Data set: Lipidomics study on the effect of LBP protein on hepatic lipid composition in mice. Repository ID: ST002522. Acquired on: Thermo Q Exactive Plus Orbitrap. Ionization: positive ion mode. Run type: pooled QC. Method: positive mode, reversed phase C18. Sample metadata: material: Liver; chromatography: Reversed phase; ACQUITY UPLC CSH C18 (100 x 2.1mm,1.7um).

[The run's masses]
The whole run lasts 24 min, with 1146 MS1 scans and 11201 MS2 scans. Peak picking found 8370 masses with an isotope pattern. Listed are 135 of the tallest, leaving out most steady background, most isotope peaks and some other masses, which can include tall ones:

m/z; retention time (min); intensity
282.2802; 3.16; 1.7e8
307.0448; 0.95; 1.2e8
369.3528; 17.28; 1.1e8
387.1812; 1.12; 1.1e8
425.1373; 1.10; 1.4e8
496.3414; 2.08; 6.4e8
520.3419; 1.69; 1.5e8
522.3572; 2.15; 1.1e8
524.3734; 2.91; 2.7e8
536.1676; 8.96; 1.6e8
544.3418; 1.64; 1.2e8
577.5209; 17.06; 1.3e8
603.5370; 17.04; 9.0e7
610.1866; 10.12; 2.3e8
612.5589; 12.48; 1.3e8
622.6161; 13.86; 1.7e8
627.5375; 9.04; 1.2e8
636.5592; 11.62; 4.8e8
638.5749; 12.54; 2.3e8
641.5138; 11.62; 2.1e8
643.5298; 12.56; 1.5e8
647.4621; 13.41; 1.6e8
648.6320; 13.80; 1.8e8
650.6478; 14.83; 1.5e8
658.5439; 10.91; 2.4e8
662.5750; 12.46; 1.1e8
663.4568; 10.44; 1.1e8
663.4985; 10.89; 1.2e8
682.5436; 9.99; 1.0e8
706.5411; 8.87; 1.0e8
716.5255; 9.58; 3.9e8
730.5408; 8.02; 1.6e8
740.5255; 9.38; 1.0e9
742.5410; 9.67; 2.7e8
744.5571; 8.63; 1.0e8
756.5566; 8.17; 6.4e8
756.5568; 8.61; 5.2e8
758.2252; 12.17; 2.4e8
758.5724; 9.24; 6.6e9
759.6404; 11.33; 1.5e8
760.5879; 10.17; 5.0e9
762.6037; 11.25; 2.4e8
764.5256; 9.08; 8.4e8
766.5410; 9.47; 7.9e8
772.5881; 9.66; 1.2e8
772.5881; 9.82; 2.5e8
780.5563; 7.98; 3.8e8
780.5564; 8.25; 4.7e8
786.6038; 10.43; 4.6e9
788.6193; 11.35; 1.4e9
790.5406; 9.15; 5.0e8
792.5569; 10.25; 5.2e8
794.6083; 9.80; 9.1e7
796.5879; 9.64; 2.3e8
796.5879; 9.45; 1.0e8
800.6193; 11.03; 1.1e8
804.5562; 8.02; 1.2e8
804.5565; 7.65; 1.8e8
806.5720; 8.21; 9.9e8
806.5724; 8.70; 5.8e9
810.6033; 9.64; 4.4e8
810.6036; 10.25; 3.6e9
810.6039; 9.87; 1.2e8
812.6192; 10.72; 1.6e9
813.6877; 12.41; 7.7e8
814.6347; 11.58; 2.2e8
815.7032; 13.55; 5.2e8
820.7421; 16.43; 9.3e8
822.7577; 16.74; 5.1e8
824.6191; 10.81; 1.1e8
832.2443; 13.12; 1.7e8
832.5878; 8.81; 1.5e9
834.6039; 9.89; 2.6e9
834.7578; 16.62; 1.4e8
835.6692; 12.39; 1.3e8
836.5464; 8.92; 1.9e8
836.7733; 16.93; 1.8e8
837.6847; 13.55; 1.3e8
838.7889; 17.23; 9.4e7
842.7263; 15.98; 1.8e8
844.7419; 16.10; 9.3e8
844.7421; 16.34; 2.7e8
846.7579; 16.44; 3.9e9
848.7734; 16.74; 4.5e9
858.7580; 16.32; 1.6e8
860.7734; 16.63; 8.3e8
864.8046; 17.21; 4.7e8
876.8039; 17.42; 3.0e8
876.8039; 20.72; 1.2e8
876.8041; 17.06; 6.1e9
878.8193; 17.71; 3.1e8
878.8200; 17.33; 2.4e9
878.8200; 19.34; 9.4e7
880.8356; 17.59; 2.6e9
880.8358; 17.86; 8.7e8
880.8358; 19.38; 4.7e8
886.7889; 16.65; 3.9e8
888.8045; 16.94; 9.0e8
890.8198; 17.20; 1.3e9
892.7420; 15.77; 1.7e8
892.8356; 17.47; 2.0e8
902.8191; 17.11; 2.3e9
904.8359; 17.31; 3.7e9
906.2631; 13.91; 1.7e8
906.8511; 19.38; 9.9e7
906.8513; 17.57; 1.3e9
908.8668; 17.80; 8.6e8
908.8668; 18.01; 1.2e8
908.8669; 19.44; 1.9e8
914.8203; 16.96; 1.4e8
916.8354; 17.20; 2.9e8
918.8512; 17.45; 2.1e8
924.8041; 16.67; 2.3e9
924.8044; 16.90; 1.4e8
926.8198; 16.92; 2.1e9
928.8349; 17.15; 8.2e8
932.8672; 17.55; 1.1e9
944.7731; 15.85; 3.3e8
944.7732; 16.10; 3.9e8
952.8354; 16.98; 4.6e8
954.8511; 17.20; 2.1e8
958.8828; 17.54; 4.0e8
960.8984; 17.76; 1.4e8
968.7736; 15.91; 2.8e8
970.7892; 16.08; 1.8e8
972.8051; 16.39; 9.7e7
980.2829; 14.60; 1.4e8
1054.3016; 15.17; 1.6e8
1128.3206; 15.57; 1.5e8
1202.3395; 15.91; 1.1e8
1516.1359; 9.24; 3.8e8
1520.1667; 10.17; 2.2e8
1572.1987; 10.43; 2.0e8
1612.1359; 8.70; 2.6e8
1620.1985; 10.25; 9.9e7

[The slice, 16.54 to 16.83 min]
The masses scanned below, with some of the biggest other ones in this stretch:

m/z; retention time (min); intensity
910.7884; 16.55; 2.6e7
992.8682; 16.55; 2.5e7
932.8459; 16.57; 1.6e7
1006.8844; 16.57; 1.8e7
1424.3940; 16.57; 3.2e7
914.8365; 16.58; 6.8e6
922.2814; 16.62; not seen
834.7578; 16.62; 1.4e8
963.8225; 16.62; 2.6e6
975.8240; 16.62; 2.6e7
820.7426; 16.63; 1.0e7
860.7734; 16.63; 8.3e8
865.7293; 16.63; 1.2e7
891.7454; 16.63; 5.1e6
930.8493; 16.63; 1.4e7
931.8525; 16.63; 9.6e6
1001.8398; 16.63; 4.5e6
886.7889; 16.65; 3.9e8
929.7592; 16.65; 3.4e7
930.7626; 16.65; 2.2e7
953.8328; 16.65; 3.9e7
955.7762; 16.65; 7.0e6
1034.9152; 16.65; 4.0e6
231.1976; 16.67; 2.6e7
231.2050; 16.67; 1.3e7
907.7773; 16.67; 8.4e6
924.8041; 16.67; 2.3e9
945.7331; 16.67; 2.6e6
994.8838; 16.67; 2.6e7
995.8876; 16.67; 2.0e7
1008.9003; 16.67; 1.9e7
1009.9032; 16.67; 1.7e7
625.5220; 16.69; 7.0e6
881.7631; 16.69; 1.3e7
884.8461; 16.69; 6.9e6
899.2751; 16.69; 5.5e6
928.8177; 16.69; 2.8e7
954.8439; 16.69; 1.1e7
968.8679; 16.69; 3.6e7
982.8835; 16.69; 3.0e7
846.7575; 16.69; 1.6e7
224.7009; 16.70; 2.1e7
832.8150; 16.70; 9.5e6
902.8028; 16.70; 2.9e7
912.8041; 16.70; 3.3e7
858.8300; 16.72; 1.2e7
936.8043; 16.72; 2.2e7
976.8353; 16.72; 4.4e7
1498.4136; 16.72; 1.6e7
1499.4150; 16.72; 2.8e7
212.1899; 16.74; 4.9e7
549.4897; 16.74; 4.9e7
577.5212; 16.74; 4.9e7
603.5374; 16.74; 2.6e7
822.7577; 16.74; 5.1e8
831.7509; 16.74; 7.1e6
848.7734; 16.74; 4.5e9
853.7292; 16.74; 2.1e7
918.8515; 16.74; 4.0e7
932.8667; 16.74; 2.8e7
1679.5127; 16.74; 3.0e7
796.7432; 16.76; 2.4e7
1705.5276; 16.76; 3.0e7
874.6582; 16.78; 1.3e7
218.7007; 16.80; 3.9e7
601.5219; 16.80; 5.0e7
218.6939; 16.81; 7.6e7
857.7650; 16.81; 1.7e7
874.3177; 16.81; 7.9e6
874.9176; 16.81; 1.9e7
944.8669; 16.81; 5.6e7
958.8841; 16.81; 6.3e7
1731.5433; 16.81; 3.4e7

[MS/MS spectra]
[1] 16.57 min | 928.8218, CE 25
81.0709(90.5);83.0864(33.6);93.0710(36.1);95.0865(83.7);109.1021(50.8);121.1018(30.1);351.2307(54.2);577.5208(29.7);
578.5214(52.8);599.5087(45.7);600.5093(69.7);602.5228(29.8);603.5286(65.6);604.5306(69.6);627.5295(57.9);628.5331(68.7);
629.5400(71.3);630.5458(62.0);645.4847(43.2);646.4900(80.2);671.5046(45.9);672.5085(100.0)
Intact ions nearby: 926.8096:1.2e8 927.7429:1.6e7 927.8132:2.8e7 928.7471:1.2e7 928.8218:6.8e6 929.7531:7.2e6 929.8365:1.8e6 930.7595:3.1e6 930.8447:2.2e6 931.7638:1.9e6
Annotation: Ion formula probably C59H108NO6+. What was isolated is the M+2 isotope of that ion. (p = 0.61) The spectrum may be mixed.

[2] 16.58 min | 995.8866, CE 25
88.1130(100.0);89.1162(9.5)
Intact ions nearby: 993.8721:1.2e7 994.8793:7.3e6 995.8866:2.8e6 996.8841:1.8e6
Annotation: Ion formula probably C64H116NO6+. What was isolated is the M+1 isotope of that ion. (p = 0.71)

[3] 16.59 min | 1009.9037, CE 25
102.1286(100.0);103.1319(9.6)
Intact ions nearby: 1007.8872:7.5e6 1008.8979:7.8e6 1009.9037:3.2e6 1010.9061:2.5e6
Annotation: Ion formula C65H118NO6+; adduct and structure open. What was isolated is the M+1 isotope of that ion. (p = 0.92)

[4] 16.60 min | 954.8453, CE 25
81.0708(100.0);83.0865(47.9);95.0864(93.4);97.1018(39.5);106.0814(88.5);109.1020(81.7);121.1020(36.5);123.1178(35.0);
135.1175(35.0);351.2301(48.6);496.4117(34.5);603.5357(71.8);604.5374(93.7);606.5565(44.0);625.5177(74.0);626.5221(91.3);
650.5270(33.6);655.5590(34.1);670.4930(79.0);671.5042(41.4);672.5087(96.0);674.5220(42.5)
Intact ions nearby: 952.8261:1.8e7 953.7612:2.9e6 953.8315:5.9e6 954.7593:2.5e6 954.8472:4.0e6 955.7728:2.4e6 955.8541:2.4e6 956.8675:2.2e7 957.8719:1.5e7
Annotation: By mass alone: 135.1175 C10H15+, 123.1178 C9H15+, 121.1020 C9H13+, 109.1020 C8H13+, 97.1018 C7H13+, 95.0864 C7H11+, 83.0865 C6H11+, 81.0708 C6H9+.

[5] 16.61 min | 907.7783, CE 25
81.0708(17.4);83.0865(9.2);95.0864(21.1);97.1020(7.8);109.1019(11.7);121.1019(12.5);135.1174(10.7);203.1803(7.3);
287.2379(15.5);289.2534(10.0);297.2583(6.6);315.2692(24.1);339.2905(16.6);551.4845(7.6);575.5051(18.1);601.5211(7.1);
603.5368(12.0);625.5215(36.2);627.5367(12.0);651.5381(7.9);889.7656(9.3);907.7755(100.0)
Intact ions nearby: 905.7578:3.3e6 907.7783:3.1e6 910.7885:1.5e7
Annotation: By mass alone: 135.1174 C10H15+, 121.1019 C9H13+, 109.1019 C8H13+, 97.1020 C7H13+, 95.0864 C7H11+, 83.0865 C6H11+, 81.0708 C6H9+.

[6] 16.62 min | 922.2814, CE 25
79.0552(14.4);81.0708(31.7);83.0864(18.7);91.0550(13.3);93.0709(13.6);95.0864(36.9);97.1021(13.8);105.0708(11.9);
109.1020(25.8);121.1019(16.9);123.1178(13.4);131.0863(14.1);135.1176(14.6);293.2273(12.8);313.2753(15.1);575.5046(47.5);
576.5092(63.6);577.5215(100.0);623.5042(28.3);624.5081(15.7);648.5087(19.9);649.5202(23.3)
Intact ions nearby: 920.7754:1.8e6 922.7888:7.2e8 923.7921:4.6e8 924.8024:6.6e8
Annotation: By mass alone: 135.1176 C10H15+, 131.0863 C10H11+, 123.1178 C9H15+, 121.1019 C9H13+, 109.1020 C8H13+, 105.0708 C8H9+, 97.1021 C7H13+, 95.0864 C7H11+, 93.0709 C7H9+, 91.0550 C7H7+, 83.0864 C6H11+, 81.0708 C6H9+, 79.0552 C6H7+.

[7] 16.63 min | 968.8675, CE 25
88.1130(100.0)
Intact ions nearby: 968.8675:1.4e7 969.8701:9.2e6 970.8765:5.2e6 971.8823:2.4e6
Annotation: Ion formula probably C62H114NO6+. This scan alone may not settle the call. (p = 0.70)

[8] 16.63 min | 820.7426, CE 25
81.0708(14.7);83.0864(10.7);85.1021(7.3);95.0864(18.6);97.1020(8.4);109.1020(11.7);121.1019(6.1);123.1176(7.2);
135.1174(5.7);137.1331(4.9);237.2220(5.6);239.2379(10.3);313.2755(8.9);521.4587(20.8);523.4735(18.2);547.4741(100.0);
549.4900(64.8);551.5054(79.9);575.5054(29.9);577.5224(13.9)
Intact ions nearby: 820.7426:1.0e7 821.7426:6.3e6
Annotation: [M+NH4]+ of TG 48:2, C51H94O6 (rule-based lipid annotation).
Assigned peaks: 81.0708: C6H9+ | 83.0864: C6H11+ | 85.1021: C6H13+ | 95.0864: C7H11+ | 97.1020: C7H13+ | 109.1020: C8H13+ | 121.1019: C9H13+ | 123.1176: C9H15+ | 135.1174: C10H15+ | 137.1331: C10H17+ | 239.2379: C16H31O+ | 313.2755: C19H37O3+ | 521.4587: C33H61O4+ | 547.4741: C35H63O4+ | 549.4900: C35H65O4+ | 551.5054: C35H67O4+ | 575.5054: C37H67O4+ | 577.5224: C37H69O4+

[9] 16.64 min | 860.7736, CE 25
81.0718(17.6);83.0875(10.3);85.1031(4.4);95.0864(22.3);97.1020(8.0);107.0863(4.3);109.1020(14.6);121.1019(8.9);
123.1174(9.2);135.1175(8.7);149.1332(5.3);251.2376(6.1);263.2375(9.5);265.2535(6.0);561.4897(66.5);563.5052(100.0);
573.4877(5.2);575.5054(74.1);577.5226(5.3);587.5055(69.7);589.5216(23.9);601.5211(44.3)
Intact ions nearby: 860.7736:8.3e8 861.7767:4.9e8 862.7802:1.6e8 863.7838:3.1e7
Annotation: [M+NH4]+ of TG 51:3, C54H98O6 (rule-based lipid annotation).
Assigned peaks: 95.0864: C7H11+ | 97.1020: C7H13+ | 107.0863: C8H11+ | 109.1020: C8H13+ | 121.1019: C9H13+ | 123.1174: C9H15+ | 135.1175: C10H15+ | 149.1332: C11H17+ | 561.4897: C36H65O4+ | 577.5226: C37H69O4+ | 587.5055: C38H67O4+ | 589.5216: C38H69O4+

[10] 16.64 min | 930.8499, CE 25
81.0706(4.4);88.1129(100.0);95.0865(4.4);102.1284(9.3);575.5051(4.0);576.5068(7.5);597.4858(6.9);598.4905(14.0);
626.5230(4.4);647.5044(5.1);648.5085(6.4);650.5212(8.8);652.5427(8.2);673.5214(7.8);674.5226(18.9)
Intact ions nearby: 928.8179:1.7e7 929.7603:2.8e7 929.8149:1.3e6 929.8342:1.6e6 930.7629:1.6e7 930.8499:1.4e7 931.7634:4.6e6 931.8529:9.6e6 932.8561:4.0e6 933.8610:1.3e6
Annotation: Ion formula C59H112NO6+; adduct and structure open. This scan alone may not settle the call. (p = 0.95) The spectrum may be mixed.
Assigned peaks: 81.0706: C6H9+ | 95.0865: C7H11+

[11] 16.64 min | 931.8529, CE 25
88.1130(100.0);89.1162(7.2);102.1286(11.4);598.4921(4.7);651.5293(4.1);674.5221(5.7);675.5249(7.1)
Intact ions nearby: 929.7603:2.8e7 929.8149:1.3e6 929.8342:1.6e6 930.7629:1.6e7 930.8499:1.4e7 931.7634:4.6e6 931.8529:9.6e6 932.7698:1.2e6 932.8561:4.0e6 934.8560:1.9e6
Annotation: By mass alone: 102.1286 C6H16N+, 88.1130 C5H14N+.

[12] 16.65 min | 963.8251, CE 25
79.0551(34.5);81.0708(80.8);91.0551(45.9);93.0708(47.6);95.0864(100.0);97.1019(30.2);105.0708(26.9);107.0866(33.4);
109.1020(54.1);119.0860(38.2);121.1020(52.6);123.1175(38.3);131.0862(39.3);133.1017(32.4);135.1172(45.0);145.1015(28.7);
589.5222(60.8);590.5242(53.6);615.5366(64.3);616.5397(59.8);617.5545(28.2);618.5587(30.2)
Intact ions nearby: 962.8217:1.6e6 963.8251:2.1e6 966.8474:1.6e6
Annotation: Ion formula C62H108NO6+; adduct and structure open. (p = 0.96) Class: Glycerolipids. What was isolated is the M+1 isotope of that ion.

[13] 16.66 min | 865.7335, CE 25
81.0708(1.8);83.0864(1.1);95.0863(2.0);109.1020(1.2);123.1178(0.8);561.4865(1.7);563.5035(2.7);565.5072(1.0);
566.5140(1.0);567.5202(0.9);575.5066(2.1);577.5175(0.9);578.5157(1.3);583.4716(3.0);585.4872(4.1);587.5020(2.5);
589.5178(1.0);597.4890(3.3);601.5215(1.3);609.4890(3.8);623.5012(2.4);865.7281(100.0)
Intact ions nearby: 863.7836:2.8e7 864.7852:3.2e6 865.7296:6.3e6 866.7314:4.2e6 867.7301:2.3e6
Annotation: Comes out with scan 9, and the two masses fit one molecule, C54H98O6, as [M+NH4]+ there and [M+Na]+ here. That would make the ion C54H98NaO6+.
Assigned peaks: 81.0708: C6H9+ | 83.0864: C6H11+ | 95.0863: C7H11+ | 109.1020: C8H13+ | 123.1178: C9H15+ | 563.5035: C34H68NaO4+ | 567.5202: C39H67O2+ | 597.4890: C37H66NaO4+ | 609.4890: C38H66NaO4+ | 865.7281: precursor

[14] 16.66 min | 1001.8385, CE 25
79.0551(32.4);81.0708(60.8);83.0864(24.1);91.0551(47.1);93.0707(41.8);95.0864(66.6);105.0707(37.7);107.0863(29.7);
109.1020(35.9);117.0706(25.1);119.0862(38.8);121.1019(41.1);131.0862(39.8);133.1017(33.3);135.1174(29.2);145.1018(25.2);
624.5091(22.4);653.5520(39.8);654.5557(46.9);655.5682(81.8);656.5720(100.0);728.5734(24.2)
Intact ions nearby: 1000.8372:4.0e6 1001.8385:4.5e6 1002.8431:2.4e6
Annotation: Ion formula C65H110NO6+; adduct and structure open. What was isolated is the M+1 isotope of that ion. (p = 0.97)

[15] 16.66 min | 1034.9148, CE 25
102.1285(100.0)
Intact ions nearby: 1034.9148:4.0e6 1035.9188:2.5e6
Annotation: Ion formula probably C67H120NO6+. (p = 0.80)

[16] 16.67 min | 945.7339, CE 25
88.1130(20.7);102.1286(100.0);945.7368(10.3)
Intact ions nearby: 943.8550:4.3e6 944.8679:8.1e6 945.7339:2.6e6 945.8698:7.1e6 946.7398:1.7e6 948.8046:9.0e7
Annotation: Ion formula probably C59H102KO6+. This ion alone may not settle the call. Much of the strong signal is not assigned to this ion. The spectrum may be mixed.

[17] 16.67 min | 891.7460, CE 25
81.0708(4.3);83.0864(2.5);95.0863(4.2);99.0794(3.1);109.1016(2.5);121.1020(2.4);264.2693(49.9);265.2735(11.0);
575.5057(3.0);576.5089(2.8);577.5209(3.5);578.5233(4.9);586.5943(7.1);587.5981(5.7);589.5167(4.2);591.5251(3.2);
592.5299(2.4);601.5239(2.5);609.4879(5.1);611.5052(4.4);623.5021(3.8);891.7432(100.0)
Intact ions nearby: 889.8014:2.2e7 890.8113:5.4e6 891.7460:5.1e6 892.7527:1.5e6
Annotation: Ion formula C56H100NaO6+; adduct and structure open. This scan alone may not settle the call.

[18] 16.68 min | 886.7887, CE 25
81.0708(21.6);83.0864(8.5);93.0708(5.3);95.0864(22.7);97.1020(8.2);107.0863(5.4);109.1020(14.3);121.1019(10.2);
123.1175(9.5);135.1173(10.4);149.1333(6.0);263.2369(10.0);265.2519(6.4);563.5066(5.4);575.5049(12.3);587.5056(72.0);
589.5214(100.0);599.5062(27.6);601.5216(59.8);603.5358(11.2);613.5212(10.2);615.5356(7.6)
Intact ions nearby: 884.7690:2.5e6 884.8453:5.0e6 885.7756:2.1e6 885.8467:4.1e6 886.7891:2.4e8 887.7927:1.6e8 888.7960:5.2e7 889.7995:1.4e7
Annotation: Level 3: TG 53:4 | C56H100O6 | [M+NH4]+.
Assigned peaks: 81.0708: C6H9+ | 83.0864: C6H11+ | 93.0708: C7H9+ | 95.0864: C7H11+ | 97.1020: C7H13+ | 107.0863: C8H11+ | 109.1020: C8H13+ | 121.1019: C9H13+ | 123.1175: C9H15+ | 135.1173: C10H15+ | 149.1333: C11H17+ | 563.5066: C36H67O4+ | 587.5056: C38H67O4+ | 589.5214: C38H69O4+ | 599.5062: C39H67O4+ | 601.5216: C39H69O4+ | 613.5212: C40H69O4+

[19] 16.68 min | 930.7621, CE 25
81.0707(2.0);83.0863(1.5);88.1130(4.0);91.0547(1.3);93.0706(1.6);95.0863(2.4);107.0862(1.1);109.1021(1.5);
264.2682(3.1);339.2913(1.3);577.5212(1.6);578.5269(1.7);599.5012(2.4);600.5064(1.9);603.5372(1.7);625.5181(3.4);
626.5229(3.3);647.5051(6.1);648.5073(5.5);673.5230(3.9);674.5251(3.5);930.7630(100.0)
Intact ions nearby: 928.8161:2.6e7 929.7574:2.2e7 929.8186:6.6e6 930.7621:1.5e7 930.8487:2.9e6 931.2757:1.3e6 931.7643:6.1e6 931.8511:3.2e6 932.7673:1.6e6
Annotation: Ion formula probably C59H102NaO6+.

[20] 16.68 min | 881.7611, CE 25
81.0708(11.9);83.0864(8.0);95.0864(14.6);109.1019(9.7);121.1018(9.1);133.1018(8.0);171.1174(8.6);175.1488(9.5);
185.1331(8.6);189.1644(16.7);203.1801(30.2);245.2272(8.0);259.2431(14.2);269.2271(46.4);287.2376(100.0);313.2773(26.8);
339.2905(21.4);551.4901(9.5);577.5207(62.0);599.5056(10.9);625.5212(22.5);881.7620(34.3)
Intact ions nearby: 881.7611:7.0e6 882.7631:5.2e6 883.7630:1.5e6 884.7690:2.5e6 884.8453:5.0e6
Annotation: Ion formula C57H101O6+; adduct and structure open.

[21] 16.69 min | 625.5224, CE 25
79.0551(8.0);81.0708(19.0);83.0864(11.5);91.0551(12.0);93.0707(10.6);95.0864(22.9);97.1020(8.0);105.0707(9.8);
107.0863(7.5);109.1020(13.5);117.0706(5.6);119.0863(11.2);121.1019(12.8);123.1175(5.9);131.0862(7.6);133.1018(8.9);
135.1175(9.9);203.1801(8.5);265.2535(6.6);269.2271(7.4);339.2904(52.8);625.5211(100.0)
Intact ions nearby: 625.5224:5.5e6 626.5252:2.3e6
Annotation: Ion formula C41H69O4+; adduct and structure open. (p = 0.98). Class: Glycerolipids.
Assigned peaks: 79.0551: C6H7+ | 81.0708: C6H9+ | 83.0864: C6H11+ | 91.0551: C7H7+ | 93.0707: C7H9+ | 95.0864: C7H11+ | 97.1020: C7H13+ | 105.0707: C8H9+ | 107.0863: C8H11+ | 109.1020: C8H13+ | 117.0706: C9H9+ | 119.0863: C9H11+ | 121.1019: C9H13+ | 123.1175: C9H15+ | 131.0862: C10H11+ | 133.1018: C10H13+ | 135.1175: C10H15+ | 203.1801: C15H23+ | 265.2535: C18H33O+ | 625.5211: precursor

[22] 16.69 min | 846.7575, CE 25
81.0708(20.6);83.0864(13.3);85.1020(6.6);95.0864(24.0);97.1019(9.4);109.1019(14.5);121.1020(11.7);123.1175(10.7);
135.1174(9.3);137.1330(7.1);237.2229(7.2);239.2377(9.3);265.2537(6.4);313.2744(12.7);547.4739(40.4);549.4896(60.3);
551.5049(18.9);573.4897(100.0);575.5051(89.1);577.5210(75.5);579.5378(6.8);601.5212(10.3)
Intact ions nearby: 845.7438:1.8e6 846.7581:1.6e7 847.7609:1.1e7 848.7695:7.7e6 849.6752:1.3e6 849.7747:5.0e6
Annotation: [M+NH4]+ of TG 50:3, C53H96O6 (rule-based lipid annotation).
Assigned peaks: 81.0708: C6H9+ | 83.0864: C6H11+ | 85.1020: C6H13+ | 95.0864: C7H11+ | 97.1019: C7H13+ | 109.1019: C8H13+ | 121.1020: C9H13+ | 123.1175: C9H15+ | 135.1174: C10H15+ | 137.1330: C10H17+ | 237.2229: C16H29O+ | 265.2537: C18H33O+ | 579.5378: C37H71O4+ | 601.5212: C39H69O4+

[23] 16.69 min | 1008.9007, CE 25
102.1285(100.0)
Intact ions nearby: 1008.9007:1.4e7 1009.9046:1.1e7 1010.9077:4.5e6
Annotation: Ion formula C65H118NO6+; adduct and structure open. (p = 0.95) Class: Glycerolipids.

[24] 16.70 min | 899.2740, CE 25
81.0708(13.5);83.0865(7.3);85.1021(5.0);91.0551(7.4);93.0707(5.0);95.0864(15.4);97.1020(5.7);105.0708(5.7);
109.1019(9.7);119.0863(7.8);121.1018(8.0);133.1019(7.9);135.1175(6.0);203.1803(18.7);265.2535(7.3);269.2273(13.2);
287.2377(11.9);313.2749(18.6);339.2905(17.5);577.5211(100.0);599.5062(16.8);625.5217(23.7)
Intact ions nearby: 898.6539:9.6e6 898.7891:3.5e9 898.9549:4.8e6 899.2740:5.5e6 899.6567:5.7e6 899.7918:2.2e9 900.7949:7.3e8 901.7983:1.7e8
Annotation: By mass alone: 135.1175 C10H15+, 133.1019 C10H13+, 121.1018 C9H13+, 119.0863 C9H11+, 109.1019 C8H13+, 105.0708 C8H9+, 97.1020 C7H13+, 95.0864 C7H11+, 93.0707 C7H9+, 91.0551 C7H7+, 83.0865 C6H11+, 81.0708 C6H9+. The spectrum may be mixed.

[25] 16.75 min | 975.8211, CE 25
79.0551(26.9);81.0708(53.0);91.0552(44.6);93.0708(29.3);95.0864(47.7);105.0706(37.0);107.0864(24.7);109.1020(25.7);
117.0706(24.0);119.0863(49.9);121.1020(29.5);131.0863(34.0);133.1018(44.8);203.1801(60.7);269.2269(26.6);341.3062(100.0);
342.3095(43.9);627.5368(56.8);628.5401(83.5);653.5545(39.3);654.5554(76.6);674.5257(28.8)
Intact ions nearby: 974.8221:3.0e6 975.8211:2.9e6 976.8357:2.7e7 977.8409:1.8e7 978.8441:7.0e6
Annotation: Ion formula C63H108NO6+; adduct and structure open. (p = 0.95) Class: Glycerolipids. What was isolated is the M+1 isotope of that ion.

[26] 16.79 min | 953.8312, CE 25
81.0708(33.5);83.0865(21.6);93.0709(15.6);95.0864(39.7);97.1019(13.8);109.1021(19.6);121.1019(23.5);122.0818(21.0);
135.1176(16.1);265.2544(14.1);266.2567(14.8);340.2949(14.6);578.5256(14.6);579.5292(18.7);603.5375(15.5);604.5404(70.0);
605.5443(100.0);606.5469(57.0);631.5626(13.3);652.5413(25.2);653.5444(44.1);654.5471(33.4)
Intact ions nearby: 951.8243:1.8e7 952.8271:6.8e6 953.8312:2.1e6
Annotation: Ion formula C60H109N2O6+; adduct and structure open. This ion alone may not settle the call. (p = 0.91).
Assigned peaks: 81.0708: C6H9+ | 83.0865: C6H11+ | 93.0709: C7H9+ | 95.0864: C7H11+ | 97.1019: C7H13+ | 109.1021: C8H13+ | 121.1019: C9H13+ | 122.0818: C4H12NO3+ | 135.1176: C10H15+ | 265.2544: C18H33O+ | 579.5292: C39H67N2O+ | 605.5443: C41H69N2O+ | 652.5413: C38H72N2O6+• | 653.5444: C42H71NO4+•

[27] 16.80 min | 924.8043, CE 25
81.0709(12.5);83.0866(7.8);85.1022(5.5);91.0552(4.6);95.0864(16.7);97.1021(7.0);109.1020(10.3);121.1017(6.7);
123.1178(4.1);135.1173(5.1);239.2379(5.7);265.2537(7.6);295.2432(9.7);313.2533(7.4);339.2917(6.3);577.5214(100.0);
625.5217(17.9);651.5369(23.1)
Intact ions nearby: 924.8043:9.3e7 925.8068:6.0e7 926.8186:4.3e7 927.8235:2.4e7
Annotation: Comes out with scan 16, and together they fit one molecule, C59H102O6, as [M+K]+ there and [M+NH4]+ here. Level 3: TG 56:6 | C59H102O6 | [M+NH4]+.
Assigned peaks: 81.0709: C6H9+ | 83.0866: C6H11+ | 85.1022: C6H13+ | 91.0552: C7H7+ | 95.0864: C7H11+ | 97.1021: C7H13+ | 109.1020: C8H13+ | 121.1017: C9H13+ | 123.1178: C9H15+ | 135.1173: C10H15+ | 239.2379: C16H31O+ | 265.2537: C18H33O+ | 295.2432: C22H31+ | 339.2917: C21H39O3+ | 577.5214: C37H69O4+ | 625.5217: C41H69O4+

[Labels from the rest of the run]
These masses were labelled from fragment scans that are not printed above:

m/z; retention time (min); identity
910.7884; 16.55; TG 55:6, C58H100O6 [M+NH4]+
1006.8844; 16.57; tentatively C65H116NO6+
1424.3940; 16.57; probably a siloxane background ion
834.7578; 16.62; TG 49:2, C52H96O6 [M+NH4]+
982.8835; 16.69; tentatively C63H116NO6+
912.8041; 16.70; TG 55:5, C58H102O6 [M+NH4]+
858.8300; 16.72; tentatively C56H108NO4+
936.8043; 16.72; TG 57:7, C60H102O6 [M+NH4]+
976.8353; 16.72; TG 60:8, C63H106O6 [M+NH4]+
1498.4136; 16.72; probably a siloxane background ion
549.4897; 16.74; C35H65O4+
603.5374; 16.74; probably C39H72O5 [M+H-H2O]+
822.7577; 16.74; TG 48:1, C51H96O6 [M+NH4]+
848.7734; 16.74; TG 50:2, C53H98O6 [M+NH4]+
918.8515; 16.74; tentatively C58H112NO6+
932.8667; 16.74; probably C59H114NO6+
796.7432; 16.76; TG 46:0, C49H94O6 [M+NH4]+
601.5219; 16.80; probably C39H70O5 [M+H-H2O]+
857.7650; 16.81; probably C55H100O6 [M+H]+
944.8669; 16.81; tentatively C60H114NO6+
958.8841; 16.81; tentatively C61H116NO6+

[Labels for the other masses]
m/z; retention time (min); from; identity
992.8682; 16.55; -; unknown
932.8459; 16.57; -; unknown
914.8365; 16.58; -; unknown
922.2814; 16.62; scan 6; unknown
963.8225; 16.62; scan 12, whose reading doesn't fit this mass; unknown
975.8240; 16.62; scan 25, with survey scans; probably an isotope peak of 974.8205
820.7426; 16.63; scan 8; TG 48:2, C51H94O6 [M+NH4]+
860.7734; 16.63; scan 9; TG 51:3, C54H98O6 [M+NH4]+
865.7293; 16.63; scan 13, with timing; probably [M+Na]+ of the molecule that gives 860.7734 (TG 51:3)
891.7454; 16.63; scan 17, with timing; probably [M+Na]+ of the molecule that gives 886.7889 (TG 53:4)
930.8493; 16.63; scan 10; probably C59H112NO6+ (the spectrum may be mixed)
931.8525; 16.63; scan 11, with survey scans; probably an isotope peak of 930.8493
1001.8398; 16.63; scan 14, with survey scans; probably an isotope peak of 1000.8369
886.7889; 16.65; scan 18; TG 53:4, C56H100O6 [M+NH4]+
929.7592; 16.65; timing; probably [M+Na]+ of the molecule that gives 924.8041 (TG 56:6)
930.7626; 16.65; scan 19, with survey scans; probably an isotope peak of 929.7592
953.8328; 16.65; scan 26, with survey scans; probably an isotope peak of 950.8196, and not the ion that its scan alone suggests
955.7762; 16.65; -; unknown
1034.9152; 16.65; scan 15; tentatively C67H120NO6+
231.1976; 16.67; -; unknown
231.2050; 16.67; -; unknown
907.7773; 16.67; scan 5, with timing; probably [M+H]+ of the molecule that gives 924.8041 (TG 56:6)
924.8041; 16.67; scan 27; TG 56:6, C59H102O6 [M+NH4]+
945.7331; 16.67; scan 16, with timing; probably [M+K]+ of the molecule that gives 924.8041 (TG 56:6)
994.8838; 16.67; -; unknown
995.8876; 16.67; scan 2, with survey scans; probably an isotope peak of 994.8838
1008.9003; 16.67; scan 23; C65H118NO6+
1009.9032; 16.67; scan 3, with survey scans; probably an isotope peak of 1008.9003
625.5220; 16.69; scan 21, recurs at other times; C41H69O4+ (perhaps background, or a peak's tail)
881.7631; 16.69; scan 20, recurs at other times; probably C57H101O6+ (perhaps background, or a peak's tail)
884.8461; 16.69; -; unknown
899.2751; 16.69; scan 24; unknown
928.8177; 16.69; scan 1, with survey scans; probably an isotope peak of 924.8041
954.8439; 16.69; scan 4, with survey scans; probably an isotope peak of 950.8196
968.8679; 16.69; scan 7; tentatively C62H114NO6+
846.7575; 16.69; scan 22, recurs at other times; TG 50:3, C53H96O6 [M+NH4]+ (perhaps background, or a peak's tail)
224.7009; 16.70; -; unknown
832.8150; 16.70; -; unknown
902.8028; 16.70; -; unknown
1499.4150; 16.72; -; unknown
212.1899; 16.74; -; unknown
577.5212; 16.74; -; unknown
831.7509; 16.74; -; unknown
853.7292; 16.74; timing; probably [M+Na]+ of the molecule that gives 848.7734 (TG 50:2)
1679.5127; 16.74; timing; probably [2M+NH4]+ of the molecule that gives 848.7734 (TG 50:2)
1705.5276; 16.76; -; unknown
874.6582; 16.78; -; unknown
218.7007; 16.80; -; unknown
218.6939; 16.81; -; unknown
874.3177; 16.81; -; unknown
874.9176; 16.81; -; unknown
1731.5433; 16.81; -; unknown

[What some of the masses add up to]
- At 16.63 min, 2 masses probably come from one molecule, TG 51:3 (C54H98O6): 860.7734 [M+NH4]+ and 865.7293 [M+Na]+.
- At 16.65 min, 2 masses probably come from one molecule, TG 53:4 (C56H100O6): 886.7889 [M+NH4]+ and 891.7454 [M+Na]+.
- At 16.67 min, 4 masses probably come from one molecule, TG 56:6 (C59H102O6): 924.8041 [M+NH4]+, 907.7773 [M+H]+, 929.7592 [M+Na]+ and 945.7331 [M+K]+.
- At 16.74 min, 3 masses probably come from one molecule, TG 50:2 (C53H98O6): 848.7734 [M+NH4]+, 853.7292 [M+Na]+ and 1679.5127 [2M+NH4]+.